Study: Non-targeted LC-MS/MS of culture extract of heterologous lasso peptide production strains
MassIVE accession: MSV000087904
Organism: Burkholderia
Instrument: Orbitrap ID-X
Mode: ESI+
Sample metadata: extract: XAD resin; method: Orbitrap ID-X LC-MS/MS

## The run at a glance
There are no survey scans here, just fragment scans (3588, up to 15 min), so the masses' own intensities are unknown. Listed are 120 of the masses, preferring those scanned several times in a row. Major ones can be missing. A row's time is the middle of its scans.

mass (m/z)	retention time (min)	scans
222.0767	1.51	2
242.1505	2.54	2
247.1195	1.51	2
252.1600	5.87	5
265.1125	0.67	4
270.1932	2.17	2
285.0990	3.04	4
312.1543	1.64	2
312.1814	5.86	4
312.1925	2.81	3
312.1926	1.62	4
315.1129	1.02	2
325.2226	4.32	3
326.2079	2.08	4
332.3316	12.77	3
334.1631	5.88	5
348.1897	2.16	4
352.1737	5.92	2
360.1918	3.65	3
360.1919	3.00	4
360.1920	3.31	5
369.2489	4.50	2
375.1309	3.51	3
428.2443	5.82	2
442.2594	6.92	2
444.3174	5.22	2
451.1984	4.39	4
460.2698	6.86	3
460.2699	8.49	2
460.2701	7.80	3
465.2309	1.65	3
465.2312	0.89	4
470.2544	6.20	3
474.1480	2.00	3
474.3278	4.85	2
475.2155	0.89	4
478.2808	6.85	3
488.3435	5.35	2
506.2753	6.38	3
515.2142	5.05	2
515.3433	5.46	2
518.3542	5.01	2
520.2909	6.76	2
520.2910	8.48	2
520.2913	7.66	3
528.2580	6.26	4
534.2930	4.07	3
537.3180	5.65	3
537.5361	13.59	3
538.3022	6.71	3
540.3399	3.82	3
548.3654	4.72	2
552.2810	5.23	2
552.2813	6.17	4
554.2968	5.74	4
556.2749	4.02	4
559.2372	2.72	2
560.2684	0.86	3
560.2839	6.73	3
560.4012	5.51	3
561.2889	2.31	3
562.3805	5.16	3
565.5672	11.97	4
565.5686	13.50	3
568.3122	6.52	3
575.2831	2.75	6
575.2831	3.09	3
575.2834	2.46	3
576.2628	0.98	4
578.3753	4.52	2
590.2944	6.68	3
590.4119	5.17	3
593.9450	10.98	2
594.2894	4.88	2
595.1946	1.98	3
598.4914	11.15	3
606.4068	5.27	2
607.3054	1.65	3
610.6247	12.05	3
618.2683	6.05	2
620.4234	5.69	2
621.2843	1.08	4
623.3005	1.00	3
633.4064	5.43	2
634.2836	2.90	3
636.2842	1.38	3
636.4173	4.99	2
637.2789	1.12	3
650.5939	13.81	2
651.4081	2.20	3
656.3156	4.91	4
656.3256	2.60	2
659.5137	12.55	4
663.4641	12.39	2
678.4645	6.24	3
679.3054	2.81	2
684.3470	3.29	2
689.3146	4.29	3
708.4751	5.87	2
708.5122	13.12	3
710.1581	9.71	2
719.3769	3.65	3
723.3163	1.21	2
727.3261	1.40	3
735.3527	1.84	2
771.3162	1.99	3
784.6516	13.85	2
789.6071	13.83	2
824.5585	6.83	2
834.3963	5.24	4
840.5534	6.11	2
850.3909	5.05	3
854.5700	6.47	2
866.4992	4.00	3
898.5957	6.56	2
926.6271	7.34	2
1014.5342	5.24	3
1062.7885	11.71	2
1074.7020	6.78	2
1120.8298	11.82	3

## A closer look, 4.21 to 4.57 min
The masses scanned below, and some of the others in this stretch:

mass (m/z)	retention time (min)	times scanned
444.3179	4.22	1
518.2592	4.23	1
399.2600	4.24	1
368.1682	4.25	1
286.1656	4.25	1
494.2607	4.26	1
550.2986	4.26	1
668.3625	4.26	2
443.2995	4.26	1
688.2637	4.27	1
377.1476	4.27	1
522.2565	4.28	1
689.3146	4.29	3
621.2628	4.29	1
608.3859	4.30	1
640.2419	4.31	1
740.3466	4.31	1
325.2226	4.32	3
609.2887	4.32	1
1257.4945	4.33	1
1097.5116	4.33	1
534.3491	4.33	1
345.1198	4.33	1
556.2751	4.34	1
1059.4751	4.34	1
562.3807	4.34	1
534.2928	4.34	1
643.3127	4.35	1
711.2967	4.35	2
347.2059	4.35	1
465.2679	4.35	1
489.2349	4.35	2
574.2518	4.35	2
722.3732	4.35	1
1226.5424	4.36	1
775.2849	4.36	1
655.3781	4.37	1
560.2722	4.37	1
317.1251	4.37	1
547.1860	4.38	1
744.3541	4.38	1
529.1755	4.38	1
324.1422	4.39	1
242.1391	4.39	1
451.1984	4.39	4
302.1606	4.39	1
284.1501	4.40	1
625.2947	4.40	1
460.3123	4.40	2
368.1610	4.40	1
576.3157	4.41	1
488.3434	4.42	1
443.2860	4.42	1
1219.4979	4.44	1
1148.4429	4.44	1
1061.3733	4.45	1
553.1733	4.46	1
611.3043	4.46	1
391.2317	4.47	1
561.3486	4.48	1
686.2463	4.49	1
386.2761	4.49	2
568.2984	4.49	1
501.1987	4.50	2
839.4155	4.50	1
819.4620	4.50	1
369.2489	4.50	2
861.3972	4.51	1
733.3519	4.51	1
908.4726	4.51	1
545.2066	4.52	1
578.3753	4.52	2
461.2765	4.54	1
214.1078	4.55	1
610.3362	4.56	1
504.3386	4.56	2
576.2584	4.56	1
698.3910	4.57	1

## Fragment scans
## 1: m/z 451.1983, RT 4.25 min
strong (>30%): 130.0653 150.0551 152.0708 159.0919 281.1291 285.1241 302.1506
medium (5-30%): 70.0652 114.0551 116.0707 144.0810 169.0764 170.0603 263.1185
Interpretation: Ion C24H27N4O5+, likely [M+H]+ of C24H26N4O5; structure open. Confidence 0.97.
Peak assignments: 70.0652 C4H8N+; 114.0551 C5H8NO2+; 116.0707 C5H10NO2+; 130.0653 C9H8N+; 144.0810 C10H10N+; 150.0551 C8H8NO2+; 152.0708 C8H10NO2+; 159.0919 C10H11N2+; 169.0764 C11H9N2+; 170.0603 C11H8NO+; 263.1185 C17H15N2O+; 281.1291 C17H17N2O2+; 285.1241 C16H17N2O3+; 302.1506 C16H20N3O3+

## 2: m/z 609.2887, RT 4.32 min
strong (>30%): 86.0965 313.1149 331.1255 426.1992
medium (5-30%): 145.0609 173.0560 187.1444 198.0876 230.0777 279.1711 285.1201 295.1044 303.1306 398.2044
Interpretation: Ion C27H41N6O10+, likely [M+H]+ of C27H40N6O10; structure open. Confidence 0.98. Likely class: Polypeptides.
Peak assignments: 86.0965 C5H12N+; 145.0609 C5H9N2O3+; 173.0560 C6H9N2O4+; 187.1444 C9H19N2O2+; 198.0876 C8H12N3O3+; 230.0777 C8H12N3O5+; 279.1711 C15H23N2O3+; 285.1201 C11H17N4O5+; 295.1044 C12H15N4O5+; 303.1306 C11H19N4O6+; 313.1149 C12H17N4O6+; 331.1255 C12H19N4O7+; 398.2044 C17H28N5O6+; 426.1992 C18H28N5O7+

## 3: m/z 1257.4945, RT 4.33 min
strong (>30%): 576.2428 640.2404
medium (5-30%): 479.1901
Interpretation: Composition C58H78N10NaO16S2+; not identified further. This ion alone may not settle the call. Much of the strong signal is not assigned to this ion.

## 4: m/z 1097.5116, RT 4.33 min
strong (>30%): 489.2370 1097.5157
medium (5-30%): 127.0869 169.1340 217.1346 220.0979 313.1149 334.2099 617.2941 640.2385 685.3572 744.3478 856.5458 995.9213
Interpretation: By mass alone: 169.1340 C9H17N2O+, 127.0869 C6H11N2O+.

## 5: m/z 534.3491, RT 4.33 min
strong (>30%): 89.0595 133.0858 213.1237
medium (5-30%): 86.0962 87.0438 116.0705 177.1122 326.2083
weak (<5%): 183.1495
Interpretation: Tentative composition C23H52NO12+. Confidence 0.66.
Chance of each structure for C23H48O12 [M+NH4]+: COCCOCCOCCOCCOCCOCCOCCOCCOCCOCCOCCO 36%; not listed 64%
Peak assignments: 87.0438 C4H7O2+; 89.0595 C4H9O2+; 177.1122 C8H17O4+

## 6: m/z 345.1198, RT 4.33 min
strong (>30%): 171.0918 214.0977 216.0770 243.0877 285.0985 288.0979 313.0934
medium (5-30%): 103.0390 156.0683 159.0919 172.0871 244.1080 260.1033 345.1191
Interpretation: Ion C16H17N4O5+, likely [M+H]+ of C16H16N4O5; structure open. Confidence 0.93. Likely class: Pteridines and derivatives.
Peak assignments: 103.0390 C4H7O3+; 156.0683 C10H8N2+•; 159.0919 C10H11N2+; 171.0918 C11H11N2+; 172.0871 C10H10N3+; 214.0977 C12H12N3O+; 216.0770 C11H10N3O2+; 243.0877 C12H11N4O2+; 244.1080 C13H14N3O2+; 260.1033 C13H14N3O3+ loss of C3H3NO2; 285.0985 C14H13N4O3+ loss of C2H4O2; 288.0979 C14H14N3O4+ loss of C2H3NO; 313.0934 C15H13N4O4+ loss of CH4O; 345.1191 precursor

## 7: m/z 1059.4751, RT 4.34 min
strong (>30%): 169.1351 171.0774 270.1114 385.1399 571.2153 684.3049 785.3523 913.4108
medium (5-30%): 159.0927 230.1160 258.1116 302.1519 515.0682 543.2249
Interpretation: Unassigned.

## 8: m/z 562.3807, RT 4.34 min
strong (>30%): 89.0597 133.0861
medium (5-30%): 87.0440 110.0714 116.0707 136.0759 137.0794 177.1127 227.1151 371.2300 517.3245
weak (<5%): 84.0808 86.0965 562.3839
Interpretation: Composition C25H56NO12+; not identified further. Confidence 0.95. Likely class: Organooxygen compounds. A better scan would help confirm this.
Peak assignments: 87.0440 C4H7O2+; 89.0597 C4H9O2+; 177.1127 C8H17O4+; 562.3839 precursor

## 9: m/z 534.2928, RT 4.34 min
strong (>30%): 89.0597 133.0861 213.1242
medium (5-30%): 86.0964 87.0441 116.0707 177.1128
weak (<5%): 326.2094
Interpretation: [M+H]+ of C26H39N5O7; a weak lead is CC(NC(=O)C(NC(=O)C(N)C(C)O)C(C)C)C(=O)N1CCCC1C(=O)NC(Cc1ccccc1)C(=O)O or something close to it. A better scan would help confirm this. Confidence 0.58.
Peak assignments: 86.0964 C5H12N+; 87.0441 C4H7O2+; 116.0707 C5H10NO2+; 213.1242 C10H17N2O3+

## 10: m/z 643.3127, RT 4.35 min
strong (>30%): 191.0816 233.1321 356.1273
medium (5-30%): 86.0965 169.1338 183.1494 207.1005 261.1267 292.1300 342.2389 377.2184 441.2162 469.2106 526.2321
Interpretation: Tentative composition C31H43N6O9+. This ion alone may not settle the call. Confidence 0.54.
Peak assignments: 86.0965 C5H12N+; 169.1338 C9H17N2O+; 183.1494 C10H19N2O+; 191.0816 C10H11N2O2+; 207.1005 C10H13N3O2+•; 233.1321 C18H17+; 261.1267 C19H17O+; 292.1300 C14H18N3O4+; 342.2389 C17H32N3O4+; 441.2162 C28H29N2O3+; 469.2106 C26H31NO7+•

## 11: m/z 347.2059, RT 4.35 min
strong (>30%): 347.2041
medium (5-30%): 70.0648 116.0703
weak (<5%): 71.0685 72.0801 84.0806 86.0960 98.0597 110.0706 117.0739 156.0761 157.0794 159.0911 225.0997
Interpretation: By mass alone: 116.0703 C5H10NO2+, 98.0597 C5H8NO+, 86.0960 C5H12N+, 84.0806 C5H10N+, 70.0648 C4H8N+.

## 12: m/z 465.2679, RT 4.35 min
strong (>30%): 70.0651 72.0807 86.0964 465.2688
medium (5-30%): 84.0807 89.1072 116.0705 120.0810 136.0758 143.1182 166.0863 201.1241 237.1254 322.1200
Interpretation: Ion C21H38N4NaO6+, likely [M+Na]+ of C21H38N4O6; structure open. This ion alone may not settle the call. Confidence 0.70.
Peak assignments: 70.0651 C4H8N+; 72.0807 C4H10N+; 84.0807 C5H10N+; 86.0964 C5H12N+; 89.1072 C4H13N2+; 116.0705 C5H10NO2+; 120.0810 C8H10N+; 136.0758 C8H10NO+; 143.1182 C7H15N2O+; 166.0863 C9H12NO2+; 465.2688 precursor

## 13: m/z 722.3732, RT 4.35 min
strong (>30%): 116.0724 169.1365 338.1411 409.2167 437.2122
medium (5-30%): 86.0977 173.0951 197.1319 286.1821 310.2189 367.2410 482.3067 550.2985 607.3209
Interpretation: Ion C33H52N7O11+, likely [M+H]+ of C33H51N7O11; structure open. Confidence 0.89. Likely class: Polypeptides. A better scan would help confirm this.
Peak assignments: 173.0951 C10H11N3+•; 197.1319 C15H17+; 310.2189 C10H28N7O4+; 367.2410 C28H31+; 482.3067 C21H44N3O9+

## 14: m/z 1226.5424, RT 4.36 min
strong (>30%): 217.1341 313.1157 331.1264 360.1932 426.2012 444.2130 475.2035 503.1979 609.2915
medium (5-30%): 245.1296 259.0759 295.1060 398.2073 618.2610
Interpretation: Unassigned.

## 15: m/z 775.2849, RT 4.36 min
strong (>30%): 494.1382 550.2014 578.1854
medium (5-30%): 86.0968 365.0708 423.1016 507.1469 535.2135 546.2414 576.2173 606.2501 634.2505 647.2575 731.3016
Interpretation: By mass alone: 86.0968 C5H12N+.

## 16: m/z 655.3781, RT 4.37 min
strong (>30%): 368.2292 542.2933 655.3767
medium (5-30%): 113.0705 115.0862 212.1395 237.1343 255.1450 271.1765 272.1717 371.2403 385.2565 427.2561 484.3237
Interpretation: By mass alone: 115.0862 C5H11N2O+, 113.0705 C5H9N2O+.

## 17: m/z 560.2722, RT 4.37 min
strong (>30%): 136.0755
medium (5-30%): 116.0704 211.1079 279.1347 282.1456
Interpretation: Composition C27H38N5O8+; not identified further. Confidence 0.99.
Peak assignments: 116.0704 C5H10NO2+; 136.0755 C8H10NO+; 211.1079 C10H15N2O3+; 279.1347 C14H19N2O4+; 282.1456 C13H20N3O4+

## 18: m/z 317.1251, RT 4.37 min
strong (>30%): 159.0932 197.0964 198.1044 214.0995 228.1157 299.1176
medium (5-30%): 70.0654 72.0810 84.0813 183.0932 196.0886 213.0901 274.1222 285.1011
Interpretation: Ion C15H17N4O4+, likely [M+H]+ of C15H16N4O4; structure open.

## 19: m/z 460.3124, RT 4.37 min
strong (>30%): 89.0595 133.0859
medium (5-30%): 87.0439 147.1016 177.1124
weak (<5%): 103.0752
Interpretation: Elutes with scan 12, and the two masses fit one molecule, C21H38N4O6, as [M+Na]+ there and [M+NH4]+ here. Without that clue: Ion C20H46NO10+, likely [M+NH4]+ of C20H42O10; structure open. Confidence 0.99. Likely class: Organooxygen compounds.
Chance of each structure for C20H42O10 [M+NH4]+: CC(O)COC(C)COCCOCCOCCOCCOCCOCCOCCO (in silico) 9%; CC(CO)OCC(C)OCCOCCOCCOCCOCCOCCOCCO (in silico) 6%; not listed 85%
Peak assignments: 87.0439 C4H7O2+; 89.0595 C4H9O2+; 103.0752 C5H11O2+; 147.1016 C7H15O3+; 177.1124 C8H17O4+

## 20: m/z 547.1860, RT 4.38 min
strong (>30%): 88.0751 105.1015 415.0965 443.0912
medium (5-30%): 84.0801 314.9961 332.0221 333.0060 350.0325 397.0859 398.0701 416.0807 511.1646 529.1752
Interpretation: Mass differences fit H2O to 529.1752, 2 H2O to 511.1646.

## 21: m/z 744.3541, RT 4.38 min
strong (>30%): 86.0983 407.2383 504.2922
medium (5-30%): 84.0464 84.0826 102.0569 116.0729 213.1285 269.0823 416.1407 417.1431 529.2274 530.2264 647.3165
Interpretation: Elutes with scan 13, and together they fit one molecule, C33H51N7O11, as [M+H]+ there and [M+Na]+ here. The ion is then C33H51N7NaO11+.
Peak assignments: 416.1407 C15H22N5O9+; 417.1431 C22H22N2NaO5+; 529.2274 C24H34N4NaO8+

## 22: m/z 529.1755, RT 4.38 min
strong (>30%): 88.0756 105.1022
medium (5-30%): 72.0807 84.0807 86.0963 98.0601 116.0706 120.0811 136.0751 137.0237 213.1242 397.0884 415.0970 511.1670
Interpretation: Formula candidates: C23H23F2N8O5+, score 0.50; C26H22FN8O4+, score 0.50. By mass alone: 120.0811 C8H10N+, 116.0706 C5H10NO2+, 105.1022 C4H13N2O+, 98.0601 C5H8NO+, 88.0756 C4H10NO+, 86.0963 C5H12N+, 84.0807 C5H10N+, 72.0807 C4H10N+.

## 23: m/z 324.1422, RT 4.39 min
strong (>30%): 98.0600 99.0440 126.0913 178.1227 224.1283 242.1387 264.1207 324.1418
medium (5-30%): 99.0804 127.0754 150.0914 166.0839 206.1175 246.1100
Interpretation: Tentative composition C14H23NNaO6+. Confidence 0.65.
Peak assignments: 98.0600 C5H8NO+; 99.0440 C5H7O2+; 99.0804 C6H11O+; 126.0913 C7H12NO+; 127.0754 C7H11O2+; 150.0914 C9H12NO+; 166.0839 C7H13NNaO2+; 178.1227 C11H16NO+; 206.1175 C12H16NO2+; 224.1283 C12H18NO3+; 242.1387 C12H20NO4+ loss of C2H3NaO2; 246.1100 C12H17NNaO3+ loss of C2H6O3; 264.1207 C12H19NNaO4+ loss of C2H4O2; 324.1418 precursor

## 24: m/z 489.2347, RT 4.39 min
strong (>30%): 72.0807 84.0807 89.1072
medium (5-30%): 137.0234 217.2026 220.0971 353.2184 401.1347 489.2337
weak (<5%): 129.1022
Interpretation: [M+H]+ of C24H32N4O7, probably Cepaciachelin, NCCCCNC(=O)C(CCCCNC(=O)c1cccc(O)c1O)NC(=O)c1cccc(O)c1O. Confidence 0.73. Likely class: Benzene and substituted derivatives.
Chance of each structure for C24H32N4O7 [M+H]+: Cepaciachelin, NCCCCNC(=O)C(CCCCNC(=O)c1cccc(O)c1O)NC(=O)c1cccc(O)c1O 73%; not listed 27%
Peak assignments: 72.0807 C4H10N+; 84.0807 C5H10N+; 89.1072 C4H13N2+; 129.1022 C6H13N2O+; 137.0234 C7H5O3+; 217.2026 C10H25N4O+; 220.0971 C12H14NO3+; 353.2184 C17H29N4O4+; 401.1347 C20H21N2O7+ loss of C4H12N2; 489.2337 precursor

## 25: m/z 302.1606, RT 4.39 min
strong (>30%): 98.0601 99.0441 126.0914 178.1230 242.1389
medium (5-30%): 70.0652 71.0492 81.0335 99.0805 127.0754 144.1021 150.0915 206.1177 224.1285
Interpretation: Composition C14H24NO6+; not identified further. Confidence 0.99.
Peak assignments: 70.0652 C4H8N+; 71.0492 C4H7O+; 81.0335 C5H5O+; 98.0601 C5H8NO+; 99.0441 C5H7O2+; 99.0805 C6H11O+; 126.0914 C7H12NO+; 127.0754 C7H11O2+; 144.1021 C7H14NO2+; 150.0915 C9H12NO+; 178.1230 C11H16NO+; 206.1177 C12H16NO2+; 224.1285 C12H18NO3+ loss of C2H6O3; 242.1389 C12H20NO4+ loss of C2H4O2

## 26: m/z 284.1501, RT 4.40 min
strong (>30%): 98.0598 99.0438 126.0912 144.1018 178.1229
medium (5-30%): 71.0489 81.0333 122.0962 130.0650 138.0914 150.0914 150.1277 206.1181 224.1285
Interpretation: Composition C14H22NO5+; not identified further. Confidence 0.94.
Peak assignments: 71.0489 C4H7O+; 81.0333 C5H5O+; 98.0598 C5H8NO+; 99.0438 C5H7O2+; 122.0962 C8H12N+; 126.0912 C7H12NO+; 130.0650 C9H8N+; 138.0914 C8H12NO+; 144.1018 C7H14NO2+; 150.0914 C9H12NO+; 150.1277 C10H16N+; 178.1229 C11H16NO+; 206.1181 C12H16NO2+ loss of C2H6O3; 224.1285 C12H18NO3+ loss of C2H4O2

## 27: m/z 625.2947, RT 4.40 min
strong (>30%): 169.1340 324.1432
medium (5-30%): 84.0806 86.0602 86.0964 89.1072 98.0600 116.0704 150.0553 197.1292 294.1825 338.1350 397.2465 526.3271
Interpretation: Tentative composition C29H42N6NaO8+. This ion alone may not settle the call. Confidence 0.57.
Peak assignments: 84.0806 C5H10N+; 86.0602 C4H8NO+; 86.0964 C5H12N+; 89.1072 C4H13N2+; 98.0600 C5H8NO+; 116.0704 C5H10NO2+; 150.0553 C8H8NO2+; 169.1340 C9H17N2O+; 294.1825 C18H25NNaO+; 338.1350 C15H20N3O6+; 397.2465 C22H34N2NaO3+

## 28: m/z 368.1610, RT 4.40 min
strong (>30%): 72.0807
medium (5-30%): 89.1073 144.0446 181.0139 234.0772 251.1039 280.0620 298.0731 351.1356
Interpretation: Ion C20H22N3O4+, likely [M+H]+ of C20H21N3O4; structure open. Confidence 0.98.
Peak assignments: 72.0807 C4H10N+; 89.1073 C4H13N2+; 144.0446 C9H6NO+

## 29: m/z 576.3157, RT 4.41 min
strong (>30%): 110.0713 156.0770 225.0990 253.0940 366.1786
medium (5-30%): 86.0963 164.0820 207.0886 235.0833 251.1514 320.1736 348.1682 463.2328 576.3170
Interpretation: Tentative composition C27H42N7O7+. This ion alone may not settle the call. Confidence 0.53.
Peak assignments: 86.0963 C5H12N+; 110.0713 C5H8N3+; 156.0770 C6H10N3O2+; 164.0820 C8H10N3O+; 207.0886 C9H11N4O2+; 225.0990 C9H13N4O3+; 235.0833 C10H11N4O3+; 251.1514 C14H21NO3+•; 253.0940 C10H13N4O4+; 348.1682 C18H24N2O5+•; 366.1786 C18H26N2O6+•; 576.3170 precursor

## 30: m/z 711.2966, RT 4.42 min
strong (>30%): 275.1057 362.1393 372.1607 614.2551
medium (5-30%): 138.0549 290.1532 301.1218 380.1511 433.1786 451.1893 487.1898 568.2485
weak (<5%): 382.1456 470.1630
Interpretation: Ion C32H44N6NaO11+, likely [M+Na]+ of C32H44N6O11; structure open. Confidence 0.92. Likely class: Polypeptides. This ion alone may not settle the call.
Peak assignments: 138.0549 C7H8NO2+; 275.1057 C17H13N3O+•; 290.1532 C20H20NO+; 301.1218 C21H17O2+; 380.1511 C23H18N5O+; 382.1456 C13H24N3O10+; 470.1630 C19H29NNaO11+; 614.2551 C28H39N4NaO10+•

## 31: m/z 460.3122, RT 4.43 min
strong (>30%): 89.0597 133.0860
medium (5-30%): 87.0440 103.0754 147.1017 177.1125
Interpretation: Comes out with scan 12, and the two masses fit one molecule, C21H38N4O6, as [M+Na]+ there and [M+NH4]+ here. From this scan alone: Ion C20H46NO10+, likely [M+NH4]+ of C20H42O10; structure open. Confidence 0.98. Likely class: Organooxygen compounds.
Peak assignments: 87.0440 C4H7O2+; 89.0597 C4H9O2+; 103.0754 C5H11O2+; 147.1017 C7H15O3+; 177.1125 C8H17O4+

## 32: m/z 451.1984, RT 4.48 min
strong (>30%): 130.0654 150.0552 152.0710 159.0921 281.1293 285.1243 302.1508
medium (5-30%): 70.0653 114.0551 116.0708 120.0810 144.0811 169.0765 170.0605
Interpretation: Ion C24H27N4O5+, likely [M+H]+ of C24H26N4O5; structure open. Confidence 0.97.
Peak assignments: 70.0653 C4H8N+; 114.0551 C5H8NO2+; 116.0708 C5H10NO2+; 120.0810 C8H10N+; 130.0654 C9H8N+; 144.0811 C10H10N+; 150.0552 C8H8NO2+; 152.0710 C8H10NO2+; 159.0921 C10H11N2+; 169.0765 C11H9N2+; 170.0605 C11H8NO+; 281.1293 C17H17N2O2+; 285.1243 C16H17N2O3+; 302.1508 C16H20N3O3+

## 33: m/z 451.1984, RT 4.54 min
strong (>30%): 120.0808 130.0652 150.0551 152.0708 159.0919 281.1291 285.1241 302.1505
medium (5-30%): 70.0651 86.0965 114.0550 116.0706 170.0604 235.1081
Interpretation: Ion C24H27N4O5+, likely [M+H]+ of C24H26N4O5; structure open. Confidence 0.97.
Peak assignments: 70.0651 C4H8N+; 86.0965 C5H12N+; 114.0550 C5H8NO2+; 116.0706 C5H10NO2+; 120.0808 C8H10N+; 130.0652 C9H8N+; 150.0551 C8H8NO2+; 152.0708 C8H10NO2+; 159.0919 C10H11N2+; 170.0604 C11H8NO+; 235.1081 C12H15N2O3+; 281.1291 C17H17N2O2+; 285.1241 C16H17N2O3+; 302.1505 C16H20N3O3+

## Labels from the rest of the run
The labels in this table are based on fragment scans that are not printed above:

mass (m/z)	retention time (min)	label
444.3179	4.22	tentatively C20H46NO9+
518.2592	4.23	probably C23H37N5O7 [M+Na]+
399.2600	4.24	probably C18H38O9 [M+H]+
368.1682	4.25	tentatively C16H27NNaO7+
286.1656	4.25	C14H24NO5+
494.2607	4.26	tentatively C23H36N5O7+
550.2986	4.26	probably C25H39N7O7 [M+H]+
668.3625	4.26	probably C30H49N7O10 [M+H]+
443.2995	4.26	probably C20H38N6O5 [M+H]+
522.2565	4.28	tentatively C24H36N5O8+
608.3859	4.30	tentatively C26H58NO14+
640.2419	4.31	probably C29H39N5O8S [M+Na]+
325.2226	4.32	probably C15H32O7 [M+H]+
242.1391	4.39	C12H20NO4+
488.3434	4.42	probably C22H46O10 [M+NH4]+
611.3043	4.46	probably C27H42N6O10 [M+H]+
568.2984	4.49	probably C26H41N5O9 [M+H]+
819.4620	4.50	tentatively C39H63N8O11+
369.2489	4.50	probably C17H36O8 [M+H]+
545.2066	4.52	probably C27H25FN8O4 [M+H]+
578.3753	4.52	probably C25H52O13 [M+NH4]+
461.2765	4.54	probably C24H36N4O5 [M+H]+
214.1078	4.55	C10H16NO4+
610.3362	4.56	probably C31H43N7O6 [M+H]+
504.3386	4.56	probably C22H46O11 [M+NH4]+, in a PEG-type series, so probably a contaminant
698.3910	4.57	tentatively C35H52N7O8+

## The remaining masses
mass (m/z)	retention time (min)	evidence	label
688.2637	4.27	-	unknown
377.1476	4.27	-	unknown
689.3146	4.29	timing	probably [M+H]+ of the molecule that gives 711.2967 (C32H44N6O11)
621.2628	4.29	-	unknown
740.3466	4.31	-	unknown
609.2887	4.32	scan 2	probably C27H40N6O10 [M+H]+
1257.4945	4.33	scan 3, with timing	probably [2M+Na]+ of the molecule that gives 640.2419 (C29H39N5O8S)
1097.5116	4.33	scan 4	unknown
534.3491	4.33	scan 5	tentatively C23H52NO12+
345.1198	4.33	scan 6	probably C16H16N4O5 [M+H]+
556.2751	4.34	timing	probably [M+Na]+ of the molecule that gives 534.2928 (C26H39N5O7)
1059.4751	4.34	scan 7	unknown
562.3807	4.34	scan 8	probably C25H56NO12+
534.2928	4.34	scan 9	tentatively CC(NC(=O)C(NC(=O)C(N)C(C)O)C(C)C)C(=O)N1CCCC1C(=O)NC(Cc1ccccc1)C(=O)O or an isomer, C26H39N5O7 [M+H]+
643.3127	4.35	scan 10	tentatively C31H43N6O9+
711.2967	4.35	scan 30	probably C32H44N6O11 [M+Na]+
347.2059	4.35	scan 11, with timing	probably [M+Na]+ of the molecule that gives 325.2226 (C15H32O7)
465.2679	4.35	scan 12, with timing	probably C21H38N4O6 [M+Na]+, though it may just be [M+Na]+ of the molecule that gives 460.3123 (C20H42O10)
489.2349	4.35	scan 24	likely Cepaciachelin, C24H32N4O7 [M+H]+
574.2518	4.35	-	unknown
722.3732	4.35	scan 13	probably C33H51N7O11 [M+H]+
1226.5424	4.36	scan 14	unknown
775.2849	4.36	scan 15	unknown
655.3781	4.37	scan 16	unknown
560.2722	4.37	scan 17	C27H38N5O8+
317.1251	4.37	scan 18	probably C15H16N4O4 [M+H]+
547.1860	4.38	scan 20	unknown
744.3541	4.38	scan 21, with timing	probably [M+Na]+ of the molecule that gives 722.3732 (C33H51N7O11)
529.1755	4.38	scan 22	unknown
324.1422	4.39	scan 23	tentatively C14H23NNaO6+
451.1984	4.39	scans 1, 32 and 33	probably C24H26N4O5 [M+H]+
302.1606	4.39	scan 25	C14H24NO6+
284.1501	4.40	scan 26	C14H22NO5+
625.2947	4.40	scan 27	tentatively C29H42N6NaO8+
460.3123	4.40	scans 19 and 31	probably C20H42O10 [M+NH4]+, in a PEG-type series, so probably a contaminant
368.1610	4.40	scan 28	probably C20H21N3O4 [M+H]+
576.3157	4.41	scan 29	tentatively C27H42N7O7+
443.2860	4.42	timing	probably [M+H]+ of the molecule that gives 460.3123 (C20H42O10), in a PEG-type series, so probably a contaminant
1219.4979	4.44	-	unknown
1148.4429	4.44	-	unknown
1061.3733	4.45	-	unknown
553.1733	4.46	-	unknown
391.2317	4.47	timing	probably [M+Na]+ of the molecule that gives 369.2489 (C17H36O8)
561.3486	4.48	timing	probably [M+H]+ of the molecule that gives 578.3753 (C25H52O13)
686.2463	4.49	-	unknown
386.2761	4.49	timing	probably [M+NH4]+ of the molecule that gives 369.2489 (C17H36O8)
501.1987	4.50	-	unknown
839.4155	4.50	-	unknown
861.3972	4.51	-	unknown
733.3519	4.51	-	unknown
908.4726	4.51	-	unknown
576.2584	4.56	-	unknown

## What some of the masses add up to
- At 4.31 min, 2 masses probably come from one molecule, C29H39N5O8S: 640.2419 [M+Na]+ and 1257.4945 [2M+Na]+.
- At 4.32 min, 2 masses probably come from one molecule, C15H32O7: 325.2226 [M+H]+ and 347.2059 [M+Na]+.
- At 4.34 min, 2 masses probably come from one molecule, tentatively CC(NC(=O)C(NC(=O)C(N)C(C)O)C(C)C)C(=O)N1CCCC1C(=O)NC(Cc1ccccc1)C(=O)O or an isomer (C26H39N5O7): 534.2928 [M+H]+ and 556.2751 [M+Na]+.
- At 4.35 min, 2 masses probably come from one molecule, C32H44N6O11: 711.2967 [M+Na]+ and 689.3146 [M+H]+.
- At 4.35 min, 2 masses probably come from one molecule, C33H51N7O11: 722.3732 [M+H]+ and 744.3541 [M+Na]+.
- At 4.40 min, 2 masses probably come from one molecule, C20H42O10, in a PEG-type series, so probably a contaminant: 460.3123 [M+NH4]+ and 443.2860 [M+H]+.
- At 4.50 min, 3 masses probably come from one molecule, C17H36O8: 369.2489 [M+H]+, 391.2317 [M+Na]+ and 386.2761 [M+NH4]+.
- At 4.52 min, 2 masses probably come from one molecule, C25H52O13: 578.3753 [M+NH4]+ and 561.3486 [M+H]+.